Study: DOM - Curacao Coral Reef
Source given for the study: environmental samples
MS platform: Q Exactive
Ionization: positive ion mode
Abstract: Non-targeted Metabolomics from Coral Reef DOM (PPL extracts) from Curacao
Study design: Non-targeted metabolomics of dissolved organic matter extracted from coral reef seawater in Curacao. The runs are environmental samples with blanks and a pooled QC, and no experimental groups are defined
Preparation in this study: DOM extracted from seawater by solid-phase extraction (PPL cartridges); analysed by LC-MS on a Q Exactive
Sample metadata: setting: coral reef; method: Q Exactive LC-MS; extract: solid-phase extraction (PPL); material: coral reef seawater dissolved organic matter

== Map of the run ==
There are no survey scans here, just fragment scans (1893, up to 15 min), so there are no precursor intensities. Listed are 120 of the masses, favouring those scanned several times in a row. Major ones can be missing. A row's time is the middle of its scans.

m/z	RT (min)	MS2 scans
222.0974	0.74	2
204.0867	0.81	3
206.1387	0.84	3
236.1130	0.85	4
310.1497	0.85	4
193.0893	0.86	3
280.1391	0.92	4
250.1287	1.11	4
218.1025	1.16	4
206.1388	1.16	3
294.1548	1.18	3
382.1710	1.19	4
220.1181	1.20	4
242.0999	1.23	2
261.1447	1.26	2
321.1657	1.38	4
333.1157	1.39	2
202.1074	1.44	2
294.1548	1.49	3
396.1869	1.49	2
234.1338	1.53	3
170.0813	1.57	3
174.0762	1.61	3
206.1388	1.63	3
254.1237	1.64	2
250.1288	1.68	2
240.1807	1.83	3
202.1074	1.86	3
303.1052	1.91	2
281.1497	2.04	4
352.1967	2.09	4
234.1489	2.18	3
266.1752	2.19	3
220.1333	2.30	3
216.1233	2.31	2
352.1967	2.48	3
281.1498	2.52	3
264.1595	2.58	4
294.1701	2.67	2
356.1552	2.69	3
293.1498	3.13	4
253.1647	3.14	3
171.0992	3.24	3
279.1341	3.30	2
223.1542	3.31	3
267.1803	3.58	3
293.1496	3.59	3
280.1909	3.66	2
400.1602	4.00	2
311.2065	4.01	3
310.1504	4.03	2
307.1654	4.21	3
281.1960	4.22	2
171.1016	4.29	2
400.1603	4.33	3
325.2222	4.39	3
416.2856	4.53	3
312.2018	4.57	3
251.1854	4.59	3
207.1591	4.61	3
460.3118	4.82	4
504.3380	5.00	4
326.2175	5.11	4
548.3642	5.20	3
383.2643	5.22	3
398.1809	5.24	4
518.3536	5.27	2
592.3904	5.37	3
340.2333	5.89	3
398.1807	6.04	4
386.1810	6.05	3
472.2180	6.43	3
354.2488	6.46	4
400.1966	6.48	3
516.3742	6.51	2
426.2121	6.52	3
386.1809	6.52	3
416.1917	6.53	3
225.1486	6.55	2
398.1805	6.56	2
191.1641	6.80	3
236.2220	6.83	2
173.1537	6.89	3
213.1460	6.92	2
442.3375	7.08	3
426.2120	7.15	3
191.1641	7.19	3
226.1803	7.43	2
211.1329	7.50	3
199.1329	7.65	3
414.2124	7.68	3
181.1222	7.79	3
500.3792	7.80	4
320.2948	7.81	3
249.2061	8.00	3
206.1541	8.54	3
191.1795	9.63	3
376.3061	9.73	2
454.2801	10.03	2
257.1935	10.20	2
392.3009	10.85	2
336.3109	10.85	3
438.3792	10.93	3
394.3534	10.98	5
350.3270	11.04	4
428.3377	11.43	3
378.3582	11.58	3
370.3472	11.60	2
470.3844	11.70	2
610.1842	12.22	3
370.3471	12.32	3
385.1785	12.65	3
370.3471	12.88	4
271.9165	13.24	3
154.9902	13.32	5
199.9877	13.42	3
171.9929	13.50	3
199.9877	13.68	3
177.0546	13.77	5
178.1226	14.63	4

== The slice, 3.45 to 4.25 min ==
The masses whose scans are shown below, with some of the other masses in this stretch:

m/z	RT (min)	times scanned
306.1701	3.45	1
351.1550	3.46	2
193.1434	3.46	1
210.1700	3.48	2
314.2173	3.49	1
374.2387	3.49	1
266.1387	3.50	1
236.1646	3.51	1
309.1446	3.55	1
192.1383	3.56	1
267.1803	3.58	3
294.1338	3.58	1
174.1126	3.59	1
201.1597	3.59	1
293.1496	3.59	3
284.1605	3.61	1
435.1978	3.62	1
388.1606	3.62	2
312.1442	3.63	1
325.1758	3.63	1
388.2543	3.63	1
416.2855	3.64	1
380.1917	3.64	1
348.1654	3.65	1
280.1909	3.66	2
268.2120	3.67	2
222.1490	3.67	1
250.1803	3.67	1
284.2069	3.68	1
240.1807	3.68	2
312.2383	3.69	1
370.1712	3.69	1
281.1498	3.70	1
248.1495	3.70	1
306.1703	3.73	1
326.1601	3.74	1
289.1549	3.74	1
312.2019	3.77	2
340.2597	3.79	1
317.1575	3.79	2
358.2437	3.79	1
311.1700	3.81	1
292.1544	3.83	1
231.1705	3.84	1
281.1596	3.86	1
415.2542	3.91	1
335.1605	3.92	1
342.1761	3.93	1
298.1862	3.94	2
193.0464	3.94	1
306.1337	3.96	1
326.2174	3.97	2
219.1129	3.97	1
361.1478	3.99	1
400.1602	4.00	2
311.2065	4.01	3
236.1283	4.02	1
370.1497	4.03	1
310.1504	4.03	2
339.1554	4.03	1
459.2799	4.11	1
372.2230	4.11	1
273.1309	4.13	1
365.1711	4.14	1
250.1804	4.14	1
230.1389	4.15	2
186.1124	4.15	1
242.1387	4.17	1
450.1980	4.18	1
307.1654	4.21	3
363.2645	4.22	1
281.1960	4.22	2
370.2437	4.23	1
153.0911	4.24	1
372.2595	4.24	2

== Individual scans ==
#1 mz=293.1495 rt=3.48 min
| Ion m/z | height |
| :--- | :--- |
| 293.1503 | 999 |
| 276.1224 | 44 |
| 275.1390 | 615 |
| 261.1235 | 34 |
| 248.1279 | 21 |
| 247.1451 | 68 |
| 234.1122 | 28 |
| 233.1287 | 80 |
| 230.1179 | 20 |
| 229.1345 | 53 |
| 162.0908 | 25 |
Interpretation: The ion is C15H21N2O4+.

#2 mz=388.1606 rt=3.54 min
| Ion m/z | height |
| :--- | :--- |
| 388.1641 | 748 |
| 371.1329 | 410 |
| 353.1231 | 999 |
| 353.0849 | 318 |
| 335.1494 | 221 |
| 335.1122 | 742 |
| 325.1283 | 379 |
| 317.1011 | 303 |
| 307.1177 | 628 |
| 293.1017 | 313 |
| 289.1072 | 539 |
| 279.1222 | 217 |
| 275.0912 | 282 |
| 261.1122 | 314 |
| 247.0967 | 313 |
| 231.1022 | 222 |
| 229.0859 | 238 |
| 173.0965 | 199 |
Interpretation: C17H26NO9+; most likely C17H22O9 as [M+NH4]+. No structure assigned.

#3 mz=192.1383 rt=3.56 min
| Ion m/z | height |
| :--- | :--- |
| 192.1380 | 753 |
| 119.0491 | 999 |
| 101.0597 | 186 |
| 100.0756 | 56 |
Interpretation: The ion is C12H18NO+. Likely class: Benzene and substituted derivatives.

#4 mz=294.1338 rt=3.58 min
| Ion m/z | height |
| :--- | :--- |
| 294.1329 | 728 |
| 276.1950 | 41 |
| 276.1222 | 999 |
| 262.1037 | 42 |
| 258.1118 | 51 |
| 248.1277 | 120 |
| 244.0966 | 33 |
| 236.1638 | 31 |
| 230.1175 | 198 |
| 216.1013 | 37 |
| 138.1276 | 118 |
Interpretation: Fragments: 276.1222 C15H18NO4+, 248.1277 C14H18NO3+, 230.1175 C14H16NO2+. C15H20NO5+; most likely C15H19NO5 as [M+H]+. No structure assigned.

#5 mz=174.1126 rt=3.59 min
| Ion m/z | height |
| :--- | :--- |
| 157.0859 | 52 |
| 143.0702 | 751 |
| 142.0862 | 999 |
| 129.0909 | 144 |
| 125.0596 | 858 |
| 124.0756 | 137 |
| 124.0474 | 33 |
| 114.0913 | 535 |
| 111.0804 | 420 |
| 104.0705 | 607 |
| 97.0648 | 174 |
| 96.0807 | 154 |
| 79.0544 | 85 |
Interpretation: C8H16NO3+; most likely C8H15NO3 as [M+H]+. No structure assigned.

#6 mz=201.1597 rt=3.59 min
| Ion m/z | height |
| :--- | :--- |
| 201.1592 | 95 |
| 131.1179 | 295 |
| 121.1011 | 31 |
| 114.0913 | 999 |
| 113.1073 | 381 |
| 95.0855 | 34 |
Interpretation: C10H21N2O2+; most likely C10H20N2O2 as [M+H]+. No structure assigned.

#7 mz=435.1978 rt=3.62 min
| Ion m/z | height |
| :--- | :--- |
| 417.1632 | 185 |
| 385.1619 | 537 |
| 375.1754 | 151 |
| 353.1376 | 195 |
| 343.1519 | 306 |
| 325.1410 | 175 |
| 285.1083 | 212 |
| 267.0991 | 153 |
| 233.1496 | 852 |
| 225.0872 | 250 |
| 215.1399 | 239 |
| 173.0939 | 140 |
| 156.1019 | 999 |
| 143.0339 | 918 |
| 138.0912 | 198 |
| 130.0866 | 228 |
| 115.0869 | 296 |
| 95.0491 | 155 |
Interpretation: Precursor loses C2H4O2 to 375.1754. Low-mass fragments fit 156.1019 C8H14NO2+, 143.0339 C6H7O4+, 138.0912 C8H12NO+, 130.0866 C6H12NO2+, 115.0869 C5H11N2O+.

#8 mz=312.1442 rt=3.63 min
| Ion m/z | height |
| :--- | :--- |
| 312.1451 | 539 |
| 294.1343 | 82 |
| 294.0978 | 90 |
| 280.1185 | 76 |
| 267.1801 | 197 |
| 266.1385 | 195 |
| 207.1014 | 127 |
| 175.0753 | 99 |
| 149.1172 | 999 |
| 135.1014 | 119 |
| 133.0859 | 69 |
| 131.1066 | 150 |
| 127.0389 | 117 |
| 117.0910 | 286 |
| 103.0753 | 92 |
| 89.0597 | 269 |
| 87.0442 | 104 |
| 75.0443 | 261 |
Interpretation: C15H22NO6+; most likely C15H21NO6 as [M+H]+. No structure assigned.

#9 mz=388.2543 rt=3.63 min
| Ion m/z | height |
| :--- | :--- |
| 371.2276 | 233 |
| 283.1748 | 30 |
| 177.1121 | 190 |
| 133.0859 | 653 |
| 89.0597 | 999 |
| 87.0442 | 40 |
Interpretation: [M+NH4]+ of C16H34O9: Octaethylene glycol, OCCOCCOCCOCCOCCOCCOCCOCCO.
Chance of each structure for C16H34O9 [M+NH4]+:
Octaethylene glycol, OCCOCCOCCOCCOCCOCCOCCOCCO (91%)
other (9%)

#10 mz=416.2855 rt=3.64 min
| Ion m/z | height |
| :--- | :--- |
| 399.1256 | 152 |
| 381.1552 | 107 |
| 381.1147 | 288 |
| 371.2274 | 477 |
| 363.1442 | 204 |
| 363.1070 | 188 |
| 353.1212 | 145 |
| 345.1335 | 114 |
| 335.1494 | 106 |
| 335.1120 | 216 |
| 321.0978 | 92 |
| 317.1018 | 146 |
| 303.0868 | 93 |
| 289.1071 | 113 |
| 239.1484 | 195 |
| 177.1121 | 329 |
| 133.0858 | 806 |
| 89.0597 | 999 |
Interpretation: Fragments: 371.2274 C16H35O9+, 177.1121 C8H17O4+, 133.0858 C6H13O3+, 89.0597 C4H9O2+. C18H42NO9+; most likely C18H38O9 as [M+NH4]+. No structure assigned. Likely class: Organooxygen compounds.

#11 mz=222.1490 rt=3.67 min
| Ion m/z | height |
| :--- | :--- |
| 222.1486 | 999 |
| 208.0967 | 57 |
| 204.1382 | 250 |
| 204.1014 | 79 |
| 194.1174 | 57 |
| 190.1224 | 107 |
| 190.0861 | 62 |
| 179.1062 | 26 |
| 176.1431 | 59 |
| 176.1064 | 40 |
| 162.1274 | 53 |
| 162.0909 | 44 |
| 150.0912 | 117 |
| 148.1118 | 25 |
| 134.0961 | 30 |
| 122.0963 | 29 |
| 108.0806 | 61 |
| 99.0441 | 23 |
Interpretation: The ion is C13H20NO2+.

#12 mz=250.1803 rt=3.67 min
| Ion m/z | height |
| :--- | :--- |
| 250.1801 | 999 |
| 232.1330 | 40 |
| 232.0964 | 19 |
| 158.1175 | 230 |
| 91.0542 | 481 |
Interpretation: C15H24NO2+; most likely C15H24NO2 as [M]+. No structure assigned.
Chance of each structure:
C[N+](C)(CCCCCC(=O)O)Cc1ccccc1 as [M]+ (in silico) (21%)
8-(benzylamino)octanoic acid, O=C(O)CCCCCCCNCc1ccccc1 as [M+H]+ (3%)
other (76%)

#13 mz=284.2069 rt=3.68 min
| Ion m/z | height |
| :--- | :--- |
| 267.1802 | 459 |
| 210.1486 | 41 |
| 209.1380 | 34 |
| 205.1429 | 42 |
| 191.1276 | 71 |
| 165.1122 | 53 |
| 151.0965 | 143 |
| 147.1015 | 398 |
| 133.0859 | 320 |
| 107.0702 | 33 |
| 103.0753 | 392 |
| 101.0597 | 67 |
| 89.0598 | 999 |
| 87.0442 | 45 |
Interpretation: Fragment formulas: 267.1802 C12H27O6+, 151.0965 C6H15O4+, 147.1015 C7H15O3+, 133.0859 C6H13O3+, 103.0753 C5H11O2+, 89.0598 C4H9O2+. C12H30NO6+; most likely C12H26O6 as [M+NH4]+. No structure assigned.
Chance of each structure for C12H26O6 [M+NH4]+:
CC(CO)OCC(C)OCCOCCOCCO (in silico) (5%)
CC(O)COC(C)COCCOCCOCCO (in silico) (5%)
COCCOCCOCCOCCOC(C)CO (3%)
other (87%)

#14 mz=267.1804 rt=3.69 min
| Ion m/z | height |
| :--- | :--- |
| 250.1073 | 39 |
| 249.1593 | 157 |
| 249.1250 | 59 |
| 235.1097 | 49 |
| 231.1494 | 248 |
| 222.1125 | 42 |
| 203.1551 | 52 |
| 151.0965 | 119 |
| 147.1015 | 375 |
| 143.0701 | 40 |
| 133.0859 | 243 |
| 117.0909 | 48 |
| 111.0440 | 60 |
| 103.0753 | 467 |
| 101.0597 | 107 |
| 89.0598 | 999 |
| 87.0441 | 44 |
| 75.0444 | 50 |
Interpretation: Assigned ions: 147.1015 C7H15O3+, 133.0859 C6H13O3+, 103.0753 C5H11O2+, 89.0598 C4H9O2+. C12H27O6+; most likely C12H26O6 as [M+H]+. No structure assigned.

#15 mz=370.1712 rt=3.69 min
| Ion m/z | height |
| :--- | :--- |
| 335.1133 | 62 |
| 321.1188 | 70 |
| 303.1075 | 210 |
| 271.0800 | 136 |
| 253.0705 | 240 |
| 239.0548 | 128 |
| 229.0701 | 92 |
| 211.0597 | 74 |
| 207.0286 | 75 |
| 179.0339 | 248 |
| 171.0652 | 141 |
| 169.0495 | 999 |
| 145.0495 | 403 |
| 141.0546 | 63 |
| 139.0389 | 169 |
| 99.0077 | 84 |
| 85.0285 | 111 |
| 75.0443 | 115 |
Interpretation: Peaks explained: 253.0705 C12H13O6+, 179.0339 C9H7O4+, 169.0495 C8H9O4+, 145.0495 C6H9O4+. C14H28NO10+; most likely C14H24O10 as [M+NH4]+. No structure assigned.

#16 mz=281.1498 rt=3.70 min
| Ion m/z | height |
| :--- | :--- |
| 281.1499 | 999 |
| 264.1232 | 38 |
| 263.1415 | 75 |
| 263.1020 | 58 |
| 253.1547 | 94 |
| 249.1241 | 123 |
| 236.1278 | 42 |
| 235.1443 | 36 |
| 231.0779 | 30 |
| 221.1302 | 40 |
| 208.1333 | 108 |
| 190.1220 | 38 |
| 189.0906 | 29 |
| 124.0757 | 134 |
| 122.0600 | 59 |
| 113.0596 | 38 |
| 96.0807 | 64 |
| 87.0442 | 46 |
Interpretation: Peaks explained: 249.1241 C13H17N2O3+, 124.0757 C7H10NO+. The ion is C14H21N2O4+.

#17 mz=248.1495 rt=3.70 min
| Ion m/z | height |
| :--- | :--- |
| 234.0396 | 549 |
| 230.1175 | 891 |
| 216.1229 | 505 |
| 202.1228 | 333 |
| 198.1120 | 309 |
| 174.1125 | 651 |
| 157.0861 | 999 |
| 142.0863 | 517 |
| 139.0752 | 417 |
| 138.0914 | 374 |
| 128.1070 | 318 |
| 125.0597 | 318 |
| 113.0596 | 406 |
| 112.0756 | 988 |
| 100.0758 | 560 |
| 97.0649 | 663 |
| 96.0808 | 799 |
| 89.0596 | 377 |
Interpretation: Peaks explained: 174.1125 C8H16NO3+, 157.0861 C8H13O3+, 112.0756 C6H10NO+, 100.0758 C5H10NO+, 97.0649 C6H9O+, 96.0808 C6H10N+. C11H22NO5+; most likely C11H21NO5 as [M+H]+. No structure assigned.

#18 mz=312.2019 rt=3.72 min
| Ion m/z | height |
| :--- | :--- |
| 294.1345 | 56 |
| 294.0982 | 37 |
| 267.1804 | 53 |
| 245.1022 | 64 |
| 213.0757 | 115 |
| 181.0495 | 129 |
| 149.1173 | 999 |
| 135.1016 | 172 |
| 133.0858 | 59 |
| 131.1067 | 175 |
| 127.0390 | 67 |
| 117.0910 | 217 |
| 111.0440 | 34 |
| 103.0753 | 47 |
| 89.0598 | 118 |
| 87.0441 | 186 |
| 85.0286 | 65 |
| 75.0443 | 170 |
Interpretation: C13H30NO7+; most likely C13H26O7 as [M+NH4]+. No structure assigned.

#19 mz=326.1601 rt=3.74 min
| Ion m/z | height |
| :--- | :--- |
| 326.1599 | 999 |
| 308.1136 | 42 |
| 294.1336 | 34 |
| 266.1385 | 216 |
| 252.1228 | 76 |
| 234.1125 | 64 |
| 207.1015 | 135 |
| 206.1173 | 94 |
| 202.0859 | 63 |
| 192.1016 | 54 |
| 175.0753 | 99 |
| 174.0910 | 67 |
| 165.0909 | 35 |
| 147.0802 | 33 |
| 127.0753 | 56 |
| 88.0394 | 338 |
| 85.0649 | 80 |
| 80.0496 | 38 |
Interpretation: The ion is C16H24NO6+. Likely class: Carboxylic acids and derivatives.

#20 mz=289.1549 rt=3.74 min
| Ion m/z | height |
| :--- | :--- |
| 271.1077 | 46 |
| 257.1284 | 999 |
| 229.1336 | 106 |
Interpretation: Precursor loses CH4O to 257.1284, C2H4O2 to 229.1336. Assigned product ions: 257.1284 C15H17N2O2+, 229.1336 C14H17N2O+. Tentatively COC(=O)c1ccc(C)cc1C1=NC(C)(C(C)C)C(=O)N1 (C16H20N2O3, [M+H]+).
Chance of each structure for C16H20N2O3 [M+H]+:
COC(=O)c1ccc(C)cc1C1=NC(C)(C(C)C)C(=O)N1 (62%)
Imazamethabenz methyl (meta), COC(=O)c1cc(C)ccc1C1=NC(C)(C(C)C)C(=O)N1 (16%)
Rollipyrrole, C=CC1=C(C)C(=O)NC1(C=C1NC(=O)C(CC)=C1C)OC (6%)
CCC1=C(C)C(=O)NC1=Cc1[nH]c(C)c(C(=O)OC)c1C (4%)
other (12%)

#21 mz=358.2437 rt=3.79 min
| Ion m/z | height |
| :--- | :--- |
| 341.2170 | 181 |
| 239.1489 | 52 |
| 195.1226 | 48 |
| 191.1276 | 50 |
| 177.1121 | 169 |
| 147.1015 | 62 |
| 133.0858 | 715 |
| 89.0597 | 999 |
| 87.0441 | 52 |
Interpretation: C15H36NO8+; most likely C15H32O8 as [M+NH4]+. No structure assigned.

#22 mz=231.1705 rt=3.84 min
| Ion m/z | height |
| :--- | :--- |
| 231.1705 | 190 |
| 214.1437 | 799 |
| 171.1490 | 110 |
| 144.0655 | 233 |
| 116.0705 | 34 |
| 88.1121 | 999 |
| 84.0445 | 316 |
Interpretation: C11H23N2O3+; most likely C11H22N2O3 as [M+H]+. No structure assigned.

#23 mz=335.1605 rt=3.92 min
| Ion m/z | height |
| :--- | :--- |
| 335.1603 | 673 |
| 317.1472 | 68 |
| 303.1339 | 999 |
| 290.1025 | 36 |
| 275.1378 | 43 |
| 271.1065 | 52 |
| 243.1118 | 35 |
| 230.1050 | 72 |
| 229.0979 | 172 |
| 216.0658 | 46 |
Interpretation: Peaks explained: 303.1339 C16H19N2O4+, 229.0979 C13H13N2O2+, 216.0658 C12H10NO3+. The ion is C17H23N2O5+.

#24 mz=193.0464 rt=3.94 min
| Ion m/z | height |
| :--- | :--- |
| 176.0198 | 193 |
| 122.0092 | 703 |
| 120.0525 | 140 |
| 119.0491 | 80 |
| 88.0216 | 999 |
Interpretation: Assigned ions: 122.0092 C3H8NS2+, 88.0216 C3H6NS+. The ion is C6H13N2OS2+.

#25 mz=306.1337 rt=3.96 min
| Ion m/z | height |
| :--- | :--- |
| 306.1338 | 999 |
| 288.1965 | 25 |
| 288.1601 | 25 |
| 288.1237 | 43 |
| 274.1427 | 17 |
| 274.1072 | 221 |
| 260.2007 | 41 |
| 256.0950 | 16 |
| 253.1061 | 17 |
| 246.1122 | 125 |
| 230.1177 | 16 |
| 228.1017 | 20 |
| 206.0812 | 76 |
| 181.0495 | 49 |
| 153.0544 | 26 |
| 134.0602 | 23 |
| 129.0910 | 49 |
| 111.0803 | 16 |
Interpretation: Assigned product ions: 274.1072 C15H16NO4+, 246.1122 C14H16NO3+, 206.0812 C11H12NO3+, 129.0910 C7H13O2+. The ion is C16H20NO5+.

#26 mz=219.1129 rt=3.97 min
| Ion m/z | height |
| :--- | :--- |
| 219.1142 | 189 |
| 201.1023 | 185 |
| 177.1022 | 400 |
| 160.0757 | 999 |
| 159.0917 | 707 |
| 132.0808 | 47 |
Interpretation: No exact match. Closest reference: C5:0 Serotonin, CCCCC(=O)NCCc1c[nH]c2ccc(O)cc12 ([M+H]+ 261.1598), shifted by -42.0470 (-C3H6). Formula C12H14N2O2, [M+H]+. The link is tentative.

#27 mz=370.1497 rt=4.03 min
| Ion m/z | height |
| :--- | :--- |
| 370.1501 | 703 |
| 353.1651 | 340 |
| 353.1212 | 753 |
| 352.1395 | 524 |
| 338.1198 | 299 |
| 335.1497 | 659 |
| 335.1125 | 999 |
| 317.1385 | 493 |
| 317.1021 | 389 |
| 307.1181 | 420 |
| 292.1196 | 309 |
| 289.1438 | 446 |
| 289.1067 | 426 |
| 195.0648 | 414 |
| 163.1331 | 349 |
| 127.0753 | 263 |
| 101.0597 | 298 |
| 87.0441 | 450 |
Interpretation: The ion is C17H24NO8+.

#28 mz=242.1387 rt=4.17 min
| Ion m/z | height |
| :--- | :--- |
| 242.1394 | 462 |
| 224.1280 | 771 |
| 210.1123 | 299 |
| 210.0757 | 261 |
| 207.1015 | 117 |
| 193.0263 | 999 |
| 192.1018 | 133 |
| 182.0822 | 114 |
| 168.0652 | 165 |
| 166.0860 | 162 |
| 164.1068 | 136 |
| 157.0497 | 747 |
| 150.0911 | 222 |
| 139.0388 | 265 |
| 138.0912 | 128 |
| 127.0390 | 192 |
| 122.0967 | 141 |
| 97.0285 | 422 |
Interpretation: Precursor loses H2O to 224.1280, CH4O to 210.1123, H2O + NH3 to 207.1015. The ion is C12H20NO4+. This scan alone may not settle the call.

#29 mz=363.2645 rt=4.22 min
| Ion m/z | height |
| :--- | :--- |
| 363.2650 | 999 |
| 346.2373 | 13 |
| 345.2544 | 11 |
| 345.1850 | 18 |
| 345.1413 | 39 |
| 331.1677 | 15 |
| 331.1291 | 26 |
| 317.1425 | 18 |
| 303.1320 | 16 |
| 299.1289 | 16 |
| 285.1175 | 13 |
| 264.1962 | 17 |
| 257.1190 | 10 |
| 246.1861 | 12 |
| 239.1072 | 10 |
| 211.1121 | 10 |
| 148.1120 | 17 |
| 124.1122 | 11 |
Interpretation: Precursor loses NH3 to 346.2373, H2O to 345.2544. Low-mass fragments fit 148.1120 C10H14N+, 124.1122 C8H14N+.

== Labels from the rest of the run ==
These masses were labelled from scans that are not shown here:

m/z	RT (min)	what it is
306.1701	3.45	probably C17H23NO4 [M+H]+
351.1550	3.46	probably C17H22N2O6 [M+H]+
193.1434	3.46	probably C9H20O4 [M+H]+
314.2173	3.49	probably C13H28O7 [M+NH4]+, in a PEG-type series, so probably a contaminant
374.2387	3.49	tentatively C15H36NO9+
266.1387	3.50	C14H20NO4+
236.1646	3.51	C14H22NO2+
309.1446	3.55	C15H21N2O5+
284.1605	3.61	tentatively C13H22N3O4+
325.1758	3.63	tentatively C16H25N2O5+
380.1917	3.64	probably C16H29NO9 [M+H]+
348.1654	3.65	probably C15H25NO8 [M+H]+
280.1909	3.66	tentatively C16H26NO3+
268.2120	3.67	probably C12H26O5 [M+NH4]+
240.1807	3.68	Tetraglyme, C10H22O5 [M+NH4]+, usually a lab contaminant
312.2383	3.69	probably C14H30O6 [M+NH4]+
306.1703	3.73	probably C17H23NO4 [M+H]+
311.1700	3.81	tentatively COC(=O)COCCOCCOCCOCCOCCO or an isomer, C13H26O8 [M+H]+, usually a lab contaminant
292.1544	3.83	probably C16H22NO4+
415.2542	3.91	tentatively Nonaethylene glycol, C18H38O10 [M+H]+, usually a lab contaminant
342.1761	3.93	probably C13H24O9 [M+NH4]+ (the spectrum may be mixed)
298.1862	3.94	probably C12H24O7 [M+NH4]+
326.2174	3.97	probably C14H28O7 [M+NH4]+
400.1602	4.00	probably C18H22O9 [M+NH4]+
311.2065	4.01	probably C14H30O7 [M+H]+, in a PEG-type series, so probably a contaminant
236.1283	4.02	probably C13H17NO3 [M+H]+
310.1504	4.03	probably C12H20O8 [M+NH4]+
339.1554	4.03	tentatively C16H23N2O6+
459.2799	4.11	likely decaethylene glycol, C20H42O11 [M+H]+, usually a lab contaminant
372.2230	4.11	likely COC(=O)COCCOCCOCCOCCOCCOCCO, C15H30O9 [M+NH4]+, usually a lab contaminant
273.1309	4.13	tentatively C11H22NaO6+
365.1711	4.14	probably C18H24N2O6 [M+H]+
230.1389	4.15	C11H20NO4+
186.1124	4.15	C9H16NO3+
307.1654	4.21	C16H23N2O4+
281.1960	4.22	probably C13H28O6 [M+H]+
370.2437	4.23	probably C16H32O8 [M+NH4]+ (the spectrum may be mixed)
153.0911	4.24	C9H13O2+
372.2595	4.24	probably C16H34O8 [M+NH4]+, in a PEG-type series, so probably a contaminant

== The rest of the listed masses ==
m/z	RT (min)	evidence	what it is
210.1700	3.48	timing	probably [M+NH4]+ of the molecule that gives 193.1434 (C9H20O4)
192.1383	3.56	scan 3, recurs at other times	C12H18NO+ (perhaps background, or a peak's tail)
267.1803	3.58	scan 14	probably C12H26O6 [M+H]+, in a PEG-type series, so probably a contaminant
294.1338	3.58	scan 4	probably C15H19NO5 [M+H]+
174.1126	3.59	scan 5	probably C8H15NO3 [M+H]+
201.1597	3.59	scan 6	probably C10H20N2O2 [M+H]+
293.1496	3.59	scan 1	C15H21N2O4+
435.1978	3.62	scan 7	unknown
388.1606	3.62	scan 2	probably C17H22O9 [M+NH4]+
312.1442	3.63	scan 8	probably C15H21NO6 [M+H]+
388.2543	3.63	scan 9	Octaethylene glycol, C16H34O9 [M+NH4]+, usually a lab contaminant
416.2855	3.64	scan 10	probably C18H38O9 [M+NH4]+
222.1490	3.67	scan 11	C13H20NO2+
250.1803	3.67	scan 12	probably C15H24NO2 [M]+
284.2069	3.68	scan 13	probably C12H26O6 [M+NH4]+, in a PEG-type series, so probably a contaminant
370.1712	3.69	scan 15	probably C14H24O10 [M+NH4]+
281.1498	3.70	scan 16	C14H21N2O4+
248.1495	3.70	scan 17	probably C11H21NO5 [M+H]+
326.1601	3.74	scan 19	C16H24NO6+
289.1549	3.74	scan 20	tentatively COC(=O)c1ccc(C)cc1C1=NC(C)(C(C)C)C(=O)N1, C16H20N2O3 [M+H]+
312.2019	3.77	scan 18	probably C13H26O7 [M+NH4]+, in a PEG-type series, so probably a contaminant
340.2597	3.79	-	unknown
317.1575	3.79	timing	probably [M+Na]+ of the molecule that gives 312.2019 (C13H26O7), in a PEG-type series, so probably a contaminant
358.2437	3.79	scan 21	probably C15H32O8 [M+NH4]+, in a PEG-type series, so probably a contaminant
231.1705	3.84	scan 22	probably C11H22N2O3 [M+H]+
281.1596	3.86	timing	probably [M+H]+ of the molecule that gives 298.1862 (C12H24O7)
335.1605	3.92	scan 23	C17H23N2O5+
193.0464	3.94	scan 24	C6H13N2OS2+
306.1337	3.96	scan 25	C16H20NO5+
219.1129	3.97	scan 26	probably C12H14N2O2 [M+H]+
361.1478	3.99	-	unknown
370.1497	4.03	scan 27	C17H24NO8+
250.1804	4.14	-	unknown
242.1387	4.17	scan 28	probably C12H20NO4+
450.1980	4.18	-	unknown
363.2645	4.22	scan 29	unknown

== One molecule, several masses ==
- At 3.46 min, 2 masses probably come from one molecule, C9H20O4: 193.1434 [M+H]+ and 210.1700 [M+NH4]+.
- At 3.77 min, 2 masses probably come from one molecule, C13H26O7, in a PEG-type series, so probably a contaminant: 312.2019 [M+NH4]+ and 317.1575 [M+Na]+.
- At 3.94 min, 2 masses probably come from one molecule, C12H24O7: 298.1862 [M+NH4]+ and 281.1596 [M+H]+.